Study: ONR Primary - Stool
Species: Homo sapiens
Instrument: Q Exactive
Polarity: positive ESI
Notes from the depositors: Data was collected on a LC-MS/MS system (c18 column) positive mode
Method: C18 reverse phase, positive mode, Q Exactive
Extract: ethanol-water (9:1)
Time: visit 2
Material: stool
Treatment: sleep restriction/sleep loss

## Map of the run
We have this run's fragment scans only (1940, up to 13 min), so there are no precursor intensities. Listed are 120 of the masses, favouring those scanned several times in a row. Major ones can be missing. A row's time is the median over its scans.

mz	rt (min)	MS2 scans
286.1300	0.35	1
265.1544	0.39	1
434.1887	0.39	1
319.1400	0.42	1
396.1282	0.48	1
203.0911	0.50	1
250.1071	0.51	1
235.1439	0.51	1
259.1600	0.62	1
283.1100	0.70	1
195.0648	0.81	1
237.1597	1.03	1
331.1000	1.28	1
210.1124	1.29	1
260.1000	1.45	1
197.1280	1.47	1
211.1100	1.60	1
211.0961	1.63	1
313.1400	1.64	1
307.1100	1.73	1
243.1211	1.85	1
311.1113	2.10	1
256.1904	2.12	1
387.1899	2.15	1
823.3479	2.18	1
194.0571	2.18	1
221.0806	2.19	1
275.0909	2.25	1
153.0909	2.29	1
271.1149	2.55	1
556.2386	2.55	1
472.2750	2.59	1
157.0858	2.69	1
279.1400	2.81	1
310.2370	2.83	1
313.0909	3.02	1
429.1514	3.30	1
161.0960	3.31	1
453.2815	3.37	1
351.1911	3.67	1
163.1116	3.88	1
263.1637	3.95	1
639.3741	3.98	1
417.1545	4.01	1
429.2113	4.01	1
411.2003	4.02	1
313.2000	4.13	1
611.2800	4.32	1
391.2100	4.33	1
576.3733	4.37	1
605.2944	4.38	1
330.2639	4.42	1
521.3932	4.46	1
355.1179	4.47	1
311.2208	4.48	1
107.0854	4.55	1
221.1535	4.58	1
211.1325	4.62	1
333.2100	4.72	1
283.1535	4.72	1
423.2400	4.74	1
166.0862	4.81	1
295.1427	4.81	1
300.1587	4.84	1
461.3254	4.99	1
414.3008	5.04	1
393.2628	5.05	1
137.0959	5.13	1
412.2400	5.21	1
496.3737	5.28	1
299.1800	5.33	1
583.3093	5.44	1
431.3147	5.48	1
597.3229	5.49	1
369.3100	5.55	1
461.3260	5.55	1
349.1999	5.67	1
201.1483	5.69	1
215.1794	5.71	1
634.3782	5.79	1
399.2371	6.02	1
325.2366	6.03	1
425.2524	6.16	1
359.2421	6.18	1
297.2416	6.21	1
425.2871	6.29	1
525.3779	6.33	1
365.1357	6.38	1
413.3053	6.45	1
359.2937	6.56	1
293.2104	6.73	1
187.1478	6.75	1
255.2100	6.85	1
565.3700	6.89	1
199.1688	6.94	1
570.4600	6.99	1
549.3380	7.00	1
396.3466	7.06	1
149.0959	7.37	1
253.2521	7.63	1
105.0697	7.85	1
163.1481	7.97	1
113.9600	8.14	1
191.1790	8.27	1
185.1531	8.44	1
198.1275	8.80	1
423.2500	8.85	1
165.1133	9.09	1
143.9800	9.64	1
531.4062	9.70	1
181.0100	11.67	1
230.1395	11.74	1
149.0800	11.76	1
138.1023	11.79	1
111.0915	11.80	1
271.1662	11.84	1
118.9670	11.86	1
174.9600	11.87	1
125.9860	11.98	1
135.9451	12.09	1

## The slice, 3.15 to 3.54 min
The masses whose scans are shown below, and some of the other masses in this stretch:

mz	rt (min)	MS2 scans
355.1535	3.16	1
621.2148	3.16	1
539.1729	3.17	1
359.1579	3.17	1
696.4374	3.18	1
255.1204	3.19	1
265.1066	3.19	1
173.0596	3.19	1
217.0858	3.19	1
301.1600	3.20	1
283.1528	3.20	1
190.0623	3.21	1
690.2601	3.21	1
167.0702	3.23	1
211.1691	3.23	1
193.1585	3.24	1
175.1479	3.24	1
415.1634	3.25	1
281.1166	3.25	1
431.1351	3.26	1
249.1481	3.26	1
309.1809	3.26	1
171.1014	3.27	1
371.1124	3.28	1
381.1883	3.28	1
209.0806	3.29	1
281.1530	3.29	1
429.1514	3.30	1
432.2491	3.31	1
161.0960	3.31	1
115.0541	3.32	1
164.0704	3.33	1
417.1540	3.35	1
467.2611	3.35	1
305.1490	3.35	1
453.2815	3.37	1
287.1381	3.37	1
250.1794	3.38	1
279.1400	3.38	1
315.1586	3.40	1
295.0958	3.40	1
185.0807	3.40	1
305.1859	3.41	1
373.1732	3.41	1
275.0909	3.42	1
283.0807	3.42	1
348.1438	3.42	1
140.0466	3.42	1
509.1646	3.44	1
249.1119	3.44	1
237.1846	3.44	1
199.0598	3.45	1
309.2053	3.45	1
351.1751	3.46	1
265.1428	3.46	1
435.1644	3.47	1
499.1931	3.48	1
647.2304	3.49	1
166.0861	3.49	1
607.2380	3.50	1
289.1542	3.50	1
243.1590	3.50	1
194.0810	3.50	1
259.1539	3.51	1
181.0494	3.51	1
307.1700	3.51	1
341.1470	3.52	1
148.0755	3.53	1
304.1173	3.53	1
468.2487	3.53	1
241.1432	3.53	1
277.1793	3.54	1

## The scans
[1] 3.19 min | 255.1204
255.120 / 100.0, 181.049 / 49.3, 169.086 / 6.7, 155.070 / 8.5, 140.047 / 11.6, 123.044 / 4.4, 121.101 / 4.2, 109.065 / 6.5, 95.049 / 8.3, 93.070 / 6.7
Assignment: Low-mass fragments fit 93.070 C7H9+. Formula: undetermined. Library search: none.

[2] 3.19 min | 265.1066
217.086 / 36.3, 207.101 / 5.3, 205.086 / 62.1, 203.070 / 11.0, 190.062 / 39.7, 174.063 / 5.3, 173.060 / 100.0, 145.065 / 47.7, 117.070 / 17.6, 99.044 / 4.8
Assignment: Composition C14H17O5+; not identified further.
Peak formulas, by exact mass:
  99.044 = C5H7O2+
  117.070 = C9H9+
  145.065 = C10H9O+
  173.060 = C11H9O2+ (loss of C3H8O3)
  190.062 = C11H10O3+•
  203.070 = C12H11O3+ (loss of C2H6O2)
  205.086 = C12H13O3+ (loss of C2H4O2)
  207.101 = C12H15O3+ (loss of C2H2O2)
  217.086 = C13H13O3+ (loss of CH4O2)

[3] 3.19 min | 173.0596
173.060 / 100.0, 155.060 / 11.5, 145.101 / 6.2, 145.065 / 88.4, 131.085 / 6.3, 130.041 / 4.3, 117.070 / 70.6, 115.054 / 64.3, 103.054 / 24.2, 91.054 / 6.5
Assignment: Composition C11H9O2+; not identified further.
Peak formulas, by exact mass:
  91.054 = C7H7+ (loss of C4H2O2)
  103.054 = C8H7+ (loss of C3H2O2)
  115.054 = C9H7+ (loss of C2H2O2)
  117.070 = C9H9+ (loss of C2O2)
  145.065 = C10H9O+ (loss of CO)
  173.060 = precursor

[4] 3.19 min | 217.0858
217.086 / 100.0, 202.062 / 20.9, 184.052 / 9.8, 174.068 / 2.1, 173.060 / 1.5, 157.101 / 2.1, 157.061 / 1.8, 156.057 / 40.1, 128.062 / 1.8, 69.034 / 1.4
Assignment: Composition C13H13O3+; not identified further.
Peak formulas, by exact mass:
  156.057 = C11H8O+•
  184.052 = C12H8O2+•
  202.062 = C12H10O3+•
  217.086 = precursor

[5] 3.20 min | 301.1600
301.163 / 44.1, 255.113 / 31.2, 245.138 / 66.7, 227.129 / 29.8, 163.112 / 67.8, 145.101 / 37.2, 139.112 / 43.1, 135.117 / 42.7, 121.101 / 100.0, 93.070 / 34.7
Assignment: Low-mass fragments fit 139.112 C9H15O+, 135.117 C10H15+, 93.070 C7H9+. Formula: undetermined. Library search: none.

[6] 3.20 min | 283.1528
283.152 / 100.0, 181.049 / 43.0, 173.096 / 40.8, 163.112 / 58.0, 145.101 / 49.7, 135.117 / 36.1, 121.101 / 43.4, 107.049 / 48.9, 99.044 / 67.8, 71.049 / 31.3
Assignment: Formula candidates: C15H23O5+, score 0.88. Assuming C15H23O5+: assigned product ions: 181.049 C9H9O4+, 173.096 C12H13O+, 163.112 C11H15O+, 145.101 C11H13+, 135.117 C10H15+, 107.049 C7H7O+, 99.044 C5H7O2+, 71.049 C4H7O+. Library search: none. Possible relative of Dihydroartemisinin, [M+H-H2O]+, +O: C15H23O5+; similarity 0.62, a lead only.

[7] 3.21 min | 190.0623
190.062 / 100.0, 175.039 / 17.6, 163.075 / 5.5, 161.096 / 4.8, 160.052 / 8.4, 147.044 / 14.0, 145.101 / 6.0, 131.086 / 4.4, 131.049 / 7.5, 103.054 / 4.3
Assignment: Reads as calcium adduct ion (CaC5H14N2O3+).

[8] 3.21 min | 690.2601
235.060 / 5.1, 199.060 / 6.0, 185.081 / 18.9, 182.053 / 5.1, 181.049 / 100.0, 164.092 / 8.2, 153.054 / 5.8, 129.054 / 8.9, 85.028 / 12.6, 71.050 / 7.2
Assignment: Ion C30H44NO17+, likely [M+NH4]+ of C30H40O17; structure open. Class: Tannins.
Possible structures for C30H40O17 [M+NH4]+ (probability):
  COc1cc(OC)c(OC2OC(COC(=O)c3cc(OC)c(OC4OC(C)C(O)C(O)C4O)c(OC)c3)C(O)C(O)C2O)c(OC)c1 (in silico) (0.07)
  COc1cc(OC2OC(COC(=O)c3cc(OC)c(OC4OC(C)C(O)C(O)C4O)c(OC)c3)C(O)C(O)C2O)cc(OC)c1OC (in silico) (0.06)
  something else (0.87)
Peak formulas, by exact mass:
  71.050 = C4H7O+
  85.028 = C4H5O2+
  129.054 = C6H9O3+
  153.054 = C8H9O3+
  164.092 = C6H14NO4+
  181.049 = C9H9O4+
  185.081 = C9H13O4+
  199.060 = C9H11O5+
  235.060 = C12H11O5+

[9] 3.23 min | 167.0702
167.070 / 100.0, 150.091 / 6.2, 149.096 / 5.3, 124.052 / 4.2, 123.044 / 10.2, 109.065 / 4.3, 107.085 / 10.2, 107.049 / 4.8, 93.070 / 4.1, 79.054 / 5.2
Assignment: Ion C9H11O3+, likely [M+H]+ of C9H10O3; structure open.
Peak formulas, by exact mass:
  79.054 = C6H7+ (loss of C3H4O3)
  93.070 = C7H9+ (loss of C2H2O3)
  107.049 = C7H7O+ (loss of C2H4O2)
  109.065 = C7H9O+ (loss of C2H2O2)
  123.044 = C7H7O2+ (loss of C2H4O)
  124.052 = C7H8O2+•
  167.070 = precursor

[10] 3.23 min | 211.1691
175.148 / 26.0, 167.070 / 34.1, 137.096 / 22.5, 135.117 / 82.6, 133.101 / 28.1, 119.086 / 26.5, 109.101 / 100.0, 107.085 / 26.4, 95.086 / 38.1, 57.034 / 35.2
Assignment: Composition C13H23O2+; not identified further.
Peak formulas, by exact mass:
  57.034 = C3H5O+
  95.086 = C7H11+
  107.085 = C8H11+
  109.101 = C8H13+
  133.101 = C10H13+
  135.117 = C10H15+ (loss of C3H8O2)
  137.096 = C9H13O+ (loss of C4H10O)
  175.148 = C13H19+ (loss of 2 H2O)

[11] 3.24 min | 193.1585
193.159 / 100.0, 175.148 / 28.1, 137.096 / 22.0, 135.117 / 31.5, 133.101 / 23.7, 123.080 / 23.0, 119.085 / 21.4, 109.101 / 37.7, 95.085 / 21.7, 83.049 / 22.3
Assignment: Composition C13H21O+; not identified further.
Peak formulas, by exact mass:
  83.049 = C5H7O+
  95.085 = C7H11+ (loss of C6H10O)
  109.101 = C8H13+ (loss of C5H8O)
  119.085 = C9H11+ (loss of C4H10O)
  123.080 = C8H11O+ (loss of C5H10)
  133.101 = C10H13+ (loss of C3H8O)
  135.117 = C10H15+ (loss of C3H6O)
  137.096 = C9H13O+ (loss of C4H8)
  175.148 = C13H19+ (loss of H2O)
  193.159 = precursor

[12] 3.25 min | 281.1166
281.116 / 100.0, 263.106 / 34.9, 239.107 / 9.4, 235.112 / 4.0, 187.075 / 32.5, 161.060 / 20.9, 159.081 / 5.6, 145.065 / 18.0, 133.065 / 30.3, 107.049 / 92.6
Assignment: Composition C18H17O3+; not identified further.
Possible structures (probability):
  Enterolactone, O=C1OCC(Cc2cccc(O)c2)C1Cc1cccc(O)c1 as [M+H-H2O]+ (0.24)
  O=CC(=Cc1ccc(O)cc1)CC=Cc1ccc(O)cc1 as [M+H]+ (0.09)
  something else (0.67)
Peak formulas, by exact mass:
  107.049 = C7H7O+
  133.065 = C9H9O+
  145.065 = C10H9O+
  159.081 = C11H11O+
  161.060 = C10H9O2+
  187.075 = C12H11O2+ (loss of C6H6O)
  235.112 = C17H15O+ (loss of CH2O2)
  239.107 = C16H15O2+ (loss of C2H2O)
  263.106 = C18H15O2+ (loss of H2O)
  281.116 = precursor

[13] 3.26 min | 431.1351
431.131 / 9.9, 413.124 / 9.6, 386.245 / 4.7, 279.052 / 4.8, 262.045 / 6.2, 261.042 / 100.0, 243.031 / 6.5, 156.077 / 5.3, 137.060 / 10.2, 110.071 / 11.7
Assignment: Low-mass fragments fit 156.077 C6H10N3O2+, 110.071 C5H8N3+. Formula candidates: C18H24N4NaO5S+, score 0.14. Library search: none.

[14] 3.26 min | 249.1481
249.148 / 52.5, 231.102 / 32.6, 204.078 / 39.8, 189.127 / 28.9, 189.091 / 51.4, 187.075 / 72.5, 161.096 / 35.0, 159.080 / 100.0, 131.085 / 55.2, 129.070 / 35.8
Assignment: Composition C15H21O3+; not identified further.
Peak formulas, by exact mass:
  129.070 = C10H9+
  131.085 = C10H11+
  159.080 = C11H11O+ (loss of C4H10O2)
  161.096 = C11H13O+ (loss of C4H8O2)
  187.075 = C12H11O2+
  189.091 = C12H13O2+ (loss of C3H8O)
  189.127 = C13H17O+ (loss of C2H4O2)
  249.148 = precursor

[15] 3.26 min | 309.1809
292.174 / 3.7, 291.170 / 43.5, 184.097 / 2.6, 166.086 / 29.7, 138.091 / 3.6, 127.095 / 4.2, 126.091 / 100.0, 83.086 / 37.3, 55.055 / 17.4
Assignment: Ion formula probably C16H25N2O4+. Another ion of the same compound would help confirm this.
Peak formulas, by exact mass:
  55.055 = C4H7+
  83.086 = C6H11+
  126.091 = C7H12NO+
  166.086 = C9H12NO2+
  291.170 = C16H23N2O3+ (loss of H2O)

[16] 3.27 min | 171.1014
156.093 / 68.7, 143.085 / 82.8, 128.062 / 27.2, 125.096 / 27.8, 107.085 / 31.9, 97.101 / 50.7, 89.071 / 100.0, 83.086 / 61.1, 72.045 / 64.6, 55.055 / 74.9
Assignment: Composition C9H15O3+; not identified further.
Possible structures (probability):
  Azelaic acid, O=C(O)CCCCCCCC(=O)O as [M+H-H2O]+ (0.08)
  3,3-dimethyl-5-(2-oxopropyl)oxolan-2-one, CC(=O)CC1CC(C)(C)C(=O)O1 as [M+H]+ (0.05)
  3-(2-methylpropyl)oxane-2,6-dione, CC(C)CC1CCC(=O)OC1=O as [M+H]+ (0.04)
  something else (0.83)
Peak formulas, by exact mass:
  55.055 = C4H7+
  83.086 = C6H11+ (loss of C3H4O3)
  97.101 = C7H13+ (loss of C2H2O3)
  107.085 = C8H11+ (loss of CH2O2 + H2O)
  125.096 = C8H13O+ (loss of CH2O2)

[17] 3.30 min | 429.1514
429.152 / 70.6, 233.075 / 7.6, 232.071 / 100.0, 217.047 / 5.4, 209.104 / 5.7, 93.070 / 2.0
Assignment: [M+Na]+ of C21H26O8; best candidate, uncertain: COc1cc(C(O)C(CO)Oc2c(OC)cc(C=CCO)cc2OC)ccc1O.
Possible structures for C21H26O8 [M+Na]+ (probability):
  COc1cc(C(O)C(CO)Oc2c(OC)cc(C=CCO)cc2OC)ccc1O (0.58)
  COc1ccc(C(O)C(CO)Oc2c(OC)cc(C=CCO)cc2OC)cc1O (0.04)
  something else (0.38)
Peak formulas, by exact mass:
  217.047 = C10H10NaO4+
  232.071 = C11H13NaO4+•
  429.152 = precursor

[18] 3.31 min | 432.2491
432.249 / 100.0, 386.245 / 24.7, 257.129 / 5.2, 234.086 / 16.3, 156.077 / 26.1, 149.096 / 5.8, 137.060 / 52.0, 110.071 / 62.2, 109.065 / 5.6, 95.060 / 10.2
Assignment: Ion formula probably C23H34N3O5+.
Possible structures for C23H33N3O5 [M+H]+ (probability):
  COc1cc(CCCCCCCCCC(=O)NC(Cc2cnc[nH]2)C(=O)O)ccc1O (in silico) (0.06)
  O=C(CCCCCCCCCCc1ccc(O)c(O)c1)NC(Cc1cnc[nH]1)C(=O)O (in silico) (0.03)
  CCCCCC(CC(=O)CCc1ccc(O)c(OC)c1)n1cnc(CC(N)C(=O)O)c1 (in silico) (0.03)
  something else (0.88)
Peak formulas, by exact mass:
  95.060 = C5H7N2+
  109.065 = C7H9O+
  110.071 = C5H8N3+
  137.060 = C8H9O2+
  149.096 = C10H13O+
  156.077 = C6H10N3O2+
  257.129 = C15H17N2O2+
  386.245 = C22H32N3O3+ (loss of CH2O2)
  432.249 = precursor

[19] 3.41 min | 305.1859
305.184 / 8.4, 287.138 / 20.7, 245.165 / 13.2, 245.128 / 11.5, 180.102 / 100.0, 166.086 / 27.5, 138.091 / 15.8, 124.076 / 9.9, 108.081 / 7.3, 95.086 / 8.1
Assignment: Composition C17H25N2O3+; not identified further.
Peak formulas, by exact mass:
  95.086 = C7H11+
  108.081 = C7H10N+
  124.076 = C7H10NO+
  138.091 = C8H12NO+
  166.086 = C9H12NO2+
  180.102 = C10H14NO2+
  245.128 = C14H17N2O2+ (loss of C3H8O)
  245.165 = C15H21N2O+ (loss of C2H4O2)
  305.184 = precursor

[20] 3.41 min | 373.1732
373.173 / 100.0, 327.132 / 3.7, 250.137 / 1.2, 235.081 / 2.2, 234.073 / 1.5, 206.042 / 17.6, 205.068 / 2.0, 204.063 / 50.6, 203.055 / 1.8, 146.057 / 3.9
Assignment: Ion formula probably C18H26N2NaO5+. Another ion of the same compound would help confirm this.
Peak formulas, by exact mass:
  146.057 = C7H9NNaO+
  204.063 = C9H11NNaO3+
  206.042 = C8H9NNaO4+
  327.132 = C16H20N2NaO4+ (loss of C2H6O)
  373.173 = precursor

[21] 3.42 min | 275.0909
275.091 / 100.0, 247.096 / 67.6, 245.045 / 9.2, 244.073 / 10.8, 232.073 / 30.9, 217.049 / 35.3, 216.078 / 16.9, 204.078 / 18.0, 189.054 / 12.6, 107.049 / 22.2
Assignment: Composition C15H15O5+; not identified further.
Peak formulas, by exact mass:
  107.049 = C7H7O+
  189.054 = C11H9O3+ (loss of C4H6O2)
  204.078 = C12H12O3+•
  216.078 = C13H12O3+•
  217.049 = C12H9O4+ (loss of C3H6O)
  232.073 = C13H12O4+•
  244.073 = C14H12O4+•
  245.045 = C13H9O5+ (loss of C2H6)
  247.096 = C14H15O4+ (loss of CO)
  275.091 = precursor

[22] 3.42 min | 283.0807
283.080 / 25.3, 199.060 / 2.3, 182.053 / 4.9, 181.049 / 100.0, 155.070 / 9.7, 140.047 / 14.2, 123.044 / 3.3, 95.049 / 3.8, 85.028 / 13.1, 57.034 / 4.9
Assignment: Ion C13H15O7+, likely [M+H]+ of C13H14O7; structure open. Class: Benzene and substituted derivatives.
Possible structures for C13H14O7 [M+H]+ (probability):
  COc1cc(C(=O)OC2COC(=O)C2)cc(OC)c1O (in silico) (0.19)
  something else (0.81)
Peak formulas, by exact mass:
  57.034 = C3H5O+
  85.028 = C4H5O2+
  140.047 = C7H8O3+•
  155.070 = C8H11O3+
  181.049 = C9H9O4+
  283.080 = precursor

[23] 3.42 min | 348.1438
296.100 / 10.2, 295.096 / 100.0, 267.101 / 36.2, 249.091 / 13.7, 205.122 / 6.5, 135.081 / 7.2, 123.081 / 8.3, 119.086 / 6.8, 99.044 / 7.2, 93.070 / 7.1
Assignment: Ion C18H22NO6+, likely [M+NH4]+ of C18H18O6; structure open.
Possible structures for C18H18O6 [M+NH4]+ (probability):
  O=C(O)CCc1ccc(O)c(-c2cc(CCC(=O)O)ccc2O)c1 (0.20)
  2,2-bis(3-hydroxyphenyl)hexanedioic acid, O=C(O)CCCC(C(=O)O)(c1cccc(O)c1)c1cccc(O)c1 (0.05)
  something else (0.75)
Peak formulas, by exact mass:
  93.070 = C7H9+
  99.044 = C5H7O2+
  119.086 = C9H11+
  123.081 = C8H11O+
  135.081 = C9H11O+
  205.122 = C13H17O2+
  249.091 = C17H13O2+
  267.101 = C17H15O3+
  295.096 = C18H15O4+ (loss of 2 H2O + NH3)

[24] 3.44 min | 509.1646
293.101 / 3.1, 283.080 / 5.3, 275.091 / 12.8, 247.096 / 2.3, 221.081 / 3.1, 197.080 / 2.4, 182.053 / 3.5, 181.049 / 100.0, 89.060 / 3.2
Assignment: Composition C24H29O12+; not identified further.
Peak formulas, by exact mass:
  181.049 = C9H9O4+
  275.091 = C15H15O5+
  283.080 = C13H15O7+

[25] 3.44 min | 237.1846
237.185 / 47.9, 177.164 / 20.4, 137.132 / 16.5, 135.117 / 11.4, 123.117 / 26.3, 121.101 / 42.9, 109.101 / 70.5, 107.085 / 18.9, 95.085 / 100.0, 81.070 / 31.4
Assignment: Composition C15H25O2+; not identified further.
Peak formulas, by exact mass:
  81.070 = C6H9+
  95.085 = C7H11+
  107.085 = C8H11+
  109.101 = C8H13+
  123.117 = C9H15+
  135.117 = C10H15+
  137.132 = C10H17+
  177.164 = C13H21+ (loss of C2H4O2)
  237.185 = precursor

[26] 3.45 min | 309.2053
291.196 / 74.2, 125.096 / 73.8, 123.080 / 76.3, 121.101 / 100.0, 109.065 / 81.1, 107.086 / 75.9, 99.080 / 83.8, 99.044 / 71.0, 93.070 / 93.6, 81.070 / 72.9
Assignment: Composition C18H29O4+; not identified further.
Peak formulas, by exact mass:
  81.070 = C6H9+
  93.070 = C7H9+
  99.044 = C5H7O2+
  99.080 = C6H11O+
  107.086 = C8H11+
  109.065 = C7H9O+
  123.080 = C8H11O+
  125.096 = C8H13O+
  291.196 = C18H27O3+ (loss of H2O)

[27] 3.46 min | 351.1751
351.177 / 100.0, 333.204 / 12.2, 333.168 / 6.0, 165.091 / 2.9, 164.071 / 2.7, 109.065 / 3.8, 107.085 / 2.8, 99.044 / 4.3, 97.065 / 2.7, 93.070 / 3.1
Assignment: Low-mass fragments fit 109.065 C7H9O+, 107.085 C8H11+, 99.044 C5H7O2+, 97.065 C6H9O+, 93.070 C7H9+. Formula: undetermined. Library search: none.

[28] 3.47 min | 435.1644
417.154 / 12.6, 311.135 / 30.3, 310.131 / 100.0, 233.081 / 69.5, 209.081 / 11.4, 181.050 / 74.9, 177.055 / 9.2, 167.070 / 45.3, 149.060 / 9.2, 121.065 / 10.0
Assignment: Ion C22H27O9+, likely [M+H]+ of C22H26O9; structure open.
Possible structures for C22H26O9 [M+H]+ (probability):
  Ciwujiatone, COc1cc(C(=O)C2COC(c3cc(OC)c(O)c(OC)c3)C2CO)cc(OC)c1O (0.38)
  COc1cc(C(c2cc(OC)c(O)c(OC)c2)C2CC(C(=O)O)CO2)cc(OC)c1O (0.03)
  something else (0.59)
Peak formulas, by exact mass:
  121.065 = C8H9O+
  149.060 = C9H9O2+
  167.070 = C9H11O3+
  177.055 = C10H9O3+
  181.050 = C9H9O4+
  209.081 = C11H13O4+
  233.081 = C13H13O4+
  417.154 = C22H25O8+ (loss of H2O)

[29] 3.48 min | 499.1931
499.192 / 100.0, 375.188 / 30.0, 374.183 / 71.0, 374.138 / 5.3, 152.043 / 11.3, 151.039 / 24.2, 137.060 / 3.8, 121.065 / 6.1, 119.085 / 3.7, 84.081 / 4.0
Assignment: Composition C25H32NaO9+; not identified further. Another ion of the same compound would help confirm this.

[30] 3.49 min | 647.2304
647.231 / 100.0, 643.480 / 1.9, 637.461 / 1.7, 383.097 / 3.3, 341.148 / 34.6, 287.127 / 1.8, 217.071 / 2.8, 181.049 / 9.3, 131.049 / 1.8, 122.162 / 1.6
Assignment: Ion C30H40NaO14+, likely [M+Na]+ of C30H40O14; structure open.

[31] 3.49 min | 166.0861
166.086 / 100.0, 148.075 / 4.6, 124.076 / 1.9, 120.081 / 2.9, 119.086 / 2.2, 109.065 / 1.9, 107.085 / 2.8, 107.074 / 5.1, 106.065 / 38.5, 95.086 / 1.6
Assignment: Ion C9H12NO2+, likely [M+H]+ of C9H11NO2; structure open.
Possible structures for C9H11NO2 [M+H]+ (probability):
  3-(4-Aminophenyl)propionic acid, Nc1ccc(CCC(=O)O)cc1 (0.10)
  something else (0.90)
Peak formulas, by exact mass:
  95.086 = C7H11+ (loss of C2HNO2)
  106.065 = C7H8N+ (loss of C2H4O2)
  107.074 = C7H9N+•
  107.085 = C8H11+ (loss of CHNO2)
  109.065 = C7H9O+ (loss of C2H3NO)
  120.081 = C8H10N+ (loss of CH2O2)
  124.076 = C7H10NO+ (loss of C2H2O)
  148.075 = C9H10NO+ (loss of H2O)
  166.086 = precursor

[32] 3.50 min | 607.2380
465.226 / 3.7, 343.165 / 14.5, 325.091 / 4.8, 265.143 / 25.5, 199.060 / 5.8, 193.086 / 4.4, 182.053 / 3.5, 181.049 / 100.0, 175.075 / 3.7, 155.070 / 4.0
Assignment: Ion C30H39O13+, likely [M+H]+ of C30H38O13; structure open.
Peak formulas, by exact mass:
  181.049 = C9H9O4+
  193.086 = C11H13O3+
  199.060 = C9H11O5+
  265.143 = C15H21O4+
  325.091 = C15H17O8+

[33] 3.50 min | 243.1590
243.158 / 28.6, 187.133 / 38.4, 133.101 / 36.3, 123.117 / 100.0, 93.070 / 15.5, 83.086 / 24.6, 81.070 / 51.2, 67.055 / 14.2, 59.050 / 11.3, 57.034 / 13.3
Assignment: Ion C13H23O4+, likely [M+H]+ of C13H22O4; structure open.
Peak formulas, by exact mass:
  57.034 = C3H5O+
  59.050 = C3H7O+
  67.055 = C5H7+
  81.070 = C6H9+
  83.086 = C6H11+
  93.070 = C7H9+
  123.117 = C9H15+
  133.101 = C10H13+
  187.133 = C10H19O3+ (loss of C3H4O)
  243.158 = precursor

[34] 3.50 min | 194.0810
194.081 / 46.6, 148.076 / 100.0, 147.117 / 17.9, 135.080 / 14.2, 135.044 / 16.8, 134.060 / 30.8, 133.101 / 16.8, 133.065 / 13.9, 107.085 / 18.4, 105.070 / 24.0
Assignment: Ion C10H12NO3+, likely [M+H]+ of C10H11NO3; structure open.
Possible structures for C10H11NO3 [M+H]+ (probability):
  actarit, CC(=O)Nc1ccc(CC(=O)O)cc1 (0.17)
  N-Formyl-phenylalanine, O=CNC(Cc1ccccc1)C(=O)O (0.03)
  something else (0.80)
Peak formulas, by exact mass:
  105.070 = C8H9+ (loss of C2H3NO3)
  107.085 = C8H11+ (loss of C2HNO3)
  133.065 = C9H9O+ (loss of CH3NO2)
  134.060 = C8H8NO+ (loss of C2H4O2)
  135.044 = C8H7O2+ (loss of C2H5NO)
  135.080 = C9H11O+ (loss of CHNO2)
  148.076 = C9H10NO+ (loss of CH2O2)
  194.081 = precursor

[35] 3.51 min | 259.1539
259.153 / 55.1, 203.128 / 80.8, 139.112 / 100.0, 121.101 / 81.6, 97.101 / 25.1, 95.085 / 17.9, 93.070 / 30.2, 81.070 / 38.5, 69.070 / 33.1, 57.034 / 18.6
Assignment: Ion formula probably C13H23O5+.
Possible structures for C13H22O5 [M+H]+ (probability):
  10-(oxiran-2-ylmethoxy)-10-oxodecanoic acid, O=C(O)CCCCCCCCC(=O)OCC1CO1 (0.22)
  something else (0.78)
Peak formulas, by exact mass:
  57.034 = C3H5O+
  69.070 = C5H9+
  81.070 = C6H9+
  93.070 = C7H9+
  95.085 = C7H11+
  97.101 = C7H13+
  139.112 = C9H15O+
  203.128 = C10H19O4+ (loss of C3H4O)
  259.153 = precursor

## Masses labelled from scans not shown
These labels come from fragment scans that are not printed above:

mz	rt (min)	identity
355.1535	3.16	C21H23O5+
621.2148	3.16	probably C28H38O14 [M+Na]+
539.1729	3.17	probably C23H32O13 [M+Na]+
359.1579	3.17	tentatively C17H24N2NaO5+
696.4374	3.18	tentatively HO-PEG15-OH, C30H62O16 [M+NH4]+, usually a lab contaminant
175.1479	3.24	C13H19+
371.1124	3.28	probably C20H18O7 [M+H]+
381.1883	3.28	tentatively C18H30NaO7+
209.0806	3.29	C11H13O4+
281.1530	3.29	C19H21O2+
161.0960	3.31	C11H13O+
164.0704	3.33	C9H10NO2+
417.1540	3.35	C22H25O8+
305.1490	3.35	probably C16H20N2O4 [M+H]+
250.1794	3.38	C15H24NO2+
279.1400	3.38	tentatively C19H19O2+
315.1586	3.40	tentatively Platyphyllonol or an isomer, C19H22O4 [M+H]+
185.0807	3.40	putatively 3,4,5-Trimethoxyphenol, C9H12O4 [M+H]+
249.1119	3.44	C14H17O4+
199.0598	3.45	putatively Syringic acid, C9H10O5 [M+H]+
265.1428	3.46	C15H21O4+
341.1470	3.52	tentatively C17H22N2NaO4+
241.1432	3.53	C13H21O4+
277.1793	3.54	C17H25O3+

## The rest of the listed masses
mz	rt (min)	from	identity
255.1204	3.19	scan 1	unknown
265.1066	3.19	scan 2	C14H17O5+
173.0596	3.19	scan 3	C11H9O2+
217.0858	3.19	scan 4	C13H13O3+
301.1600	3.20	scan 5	unknown
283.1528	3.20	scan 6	unknown
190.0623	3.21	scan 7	probably a calcium adduct ion
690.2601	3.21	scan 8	probably C30H40O17 [M+NH4]+
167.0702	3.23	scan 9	probably C9H10O3 [M+H]+
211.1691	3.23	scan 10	C13H23O2+
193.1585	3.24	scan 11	C13H21O+
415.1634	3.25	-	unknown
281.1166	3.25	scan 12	C18H17O3+
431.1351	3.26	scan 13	unknown
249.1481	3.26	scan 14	C15H21O3+
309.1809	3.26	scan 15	tentatively C16H25N2O4+
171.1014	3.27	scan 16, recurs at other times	C9H15O3+ (perhaps background, or a peak's tail)
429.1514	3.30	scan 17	tentatively COc1cc(C(O)C(CO)Oc2c(OC)cc(C=CCO)cc2OC)ccc1O, C21H26O8 [M+Na]+
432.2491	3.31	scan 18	tentatively C23H34N3O5+
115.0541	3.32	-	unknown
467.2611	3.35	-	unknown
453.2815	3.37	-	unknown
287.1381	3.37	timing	probably [M+H-H2O]+ of the molecule that gives 305.1490 (C16H20N2O4)
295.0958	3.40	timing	probably [M+H-2H2O]+ of the molecule that gives 348.1438 (C18H18O6)
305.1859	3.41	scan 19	C17H25N2O3+
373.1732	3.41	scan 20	tentatively C18H26N2NaO5+
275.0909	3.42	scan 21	C15H15O5+
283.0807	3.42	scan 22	probably C13H14O7 [M+H]+
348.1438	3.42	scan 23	probably C18H18O6 [M+NH4]+
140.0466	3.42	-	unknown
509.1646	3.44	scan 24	C24H29O12+
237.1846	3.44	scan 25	C15H25O2+
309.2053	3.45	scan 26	C18H29O4+
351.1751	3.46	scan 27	unknown
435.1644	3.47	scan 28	probably C22H26O9 [M+H]+
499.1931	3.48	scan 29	probably C25H32NaO9+
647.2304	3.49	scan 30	probably C30H40O14 [M+Na]+
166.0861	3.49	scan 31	probably C9H11NO2 [M+H]+
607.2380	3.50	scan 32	probably C30H38O13 [M+H]+
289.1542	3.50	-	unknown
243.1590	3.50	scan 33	probably C13H22O4 [M+H]+
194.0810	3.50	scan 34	probably C10H11NO3 [M+H]+
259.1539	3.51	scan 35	tentatively C13H23O5+
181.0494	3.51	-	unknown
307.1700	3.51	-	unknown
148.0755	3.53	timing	probably [M+H-H2O]+ of the molecule that gives 166.0861 (C9H11NO2)
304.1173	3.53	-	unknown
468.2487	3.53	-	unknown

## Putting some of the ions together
- At 3.35 min, 2 masses probably come from one molecule, C16H20N2O4: 305.1490 [M+H]+ and 287.1381 [M+H-H2O]+.
- At 3.42 min, 2 masses probably come from one molecule, C18H18O6: 348.1438 [M+NH4]+ and 295.0958 [M+H-2H2O]+.
- At 3.49 min, 2 masses probably come from one molecule, C9H11NO2: 166.0861 [M+H]+ and 148.0755 [M+H-H2O]+.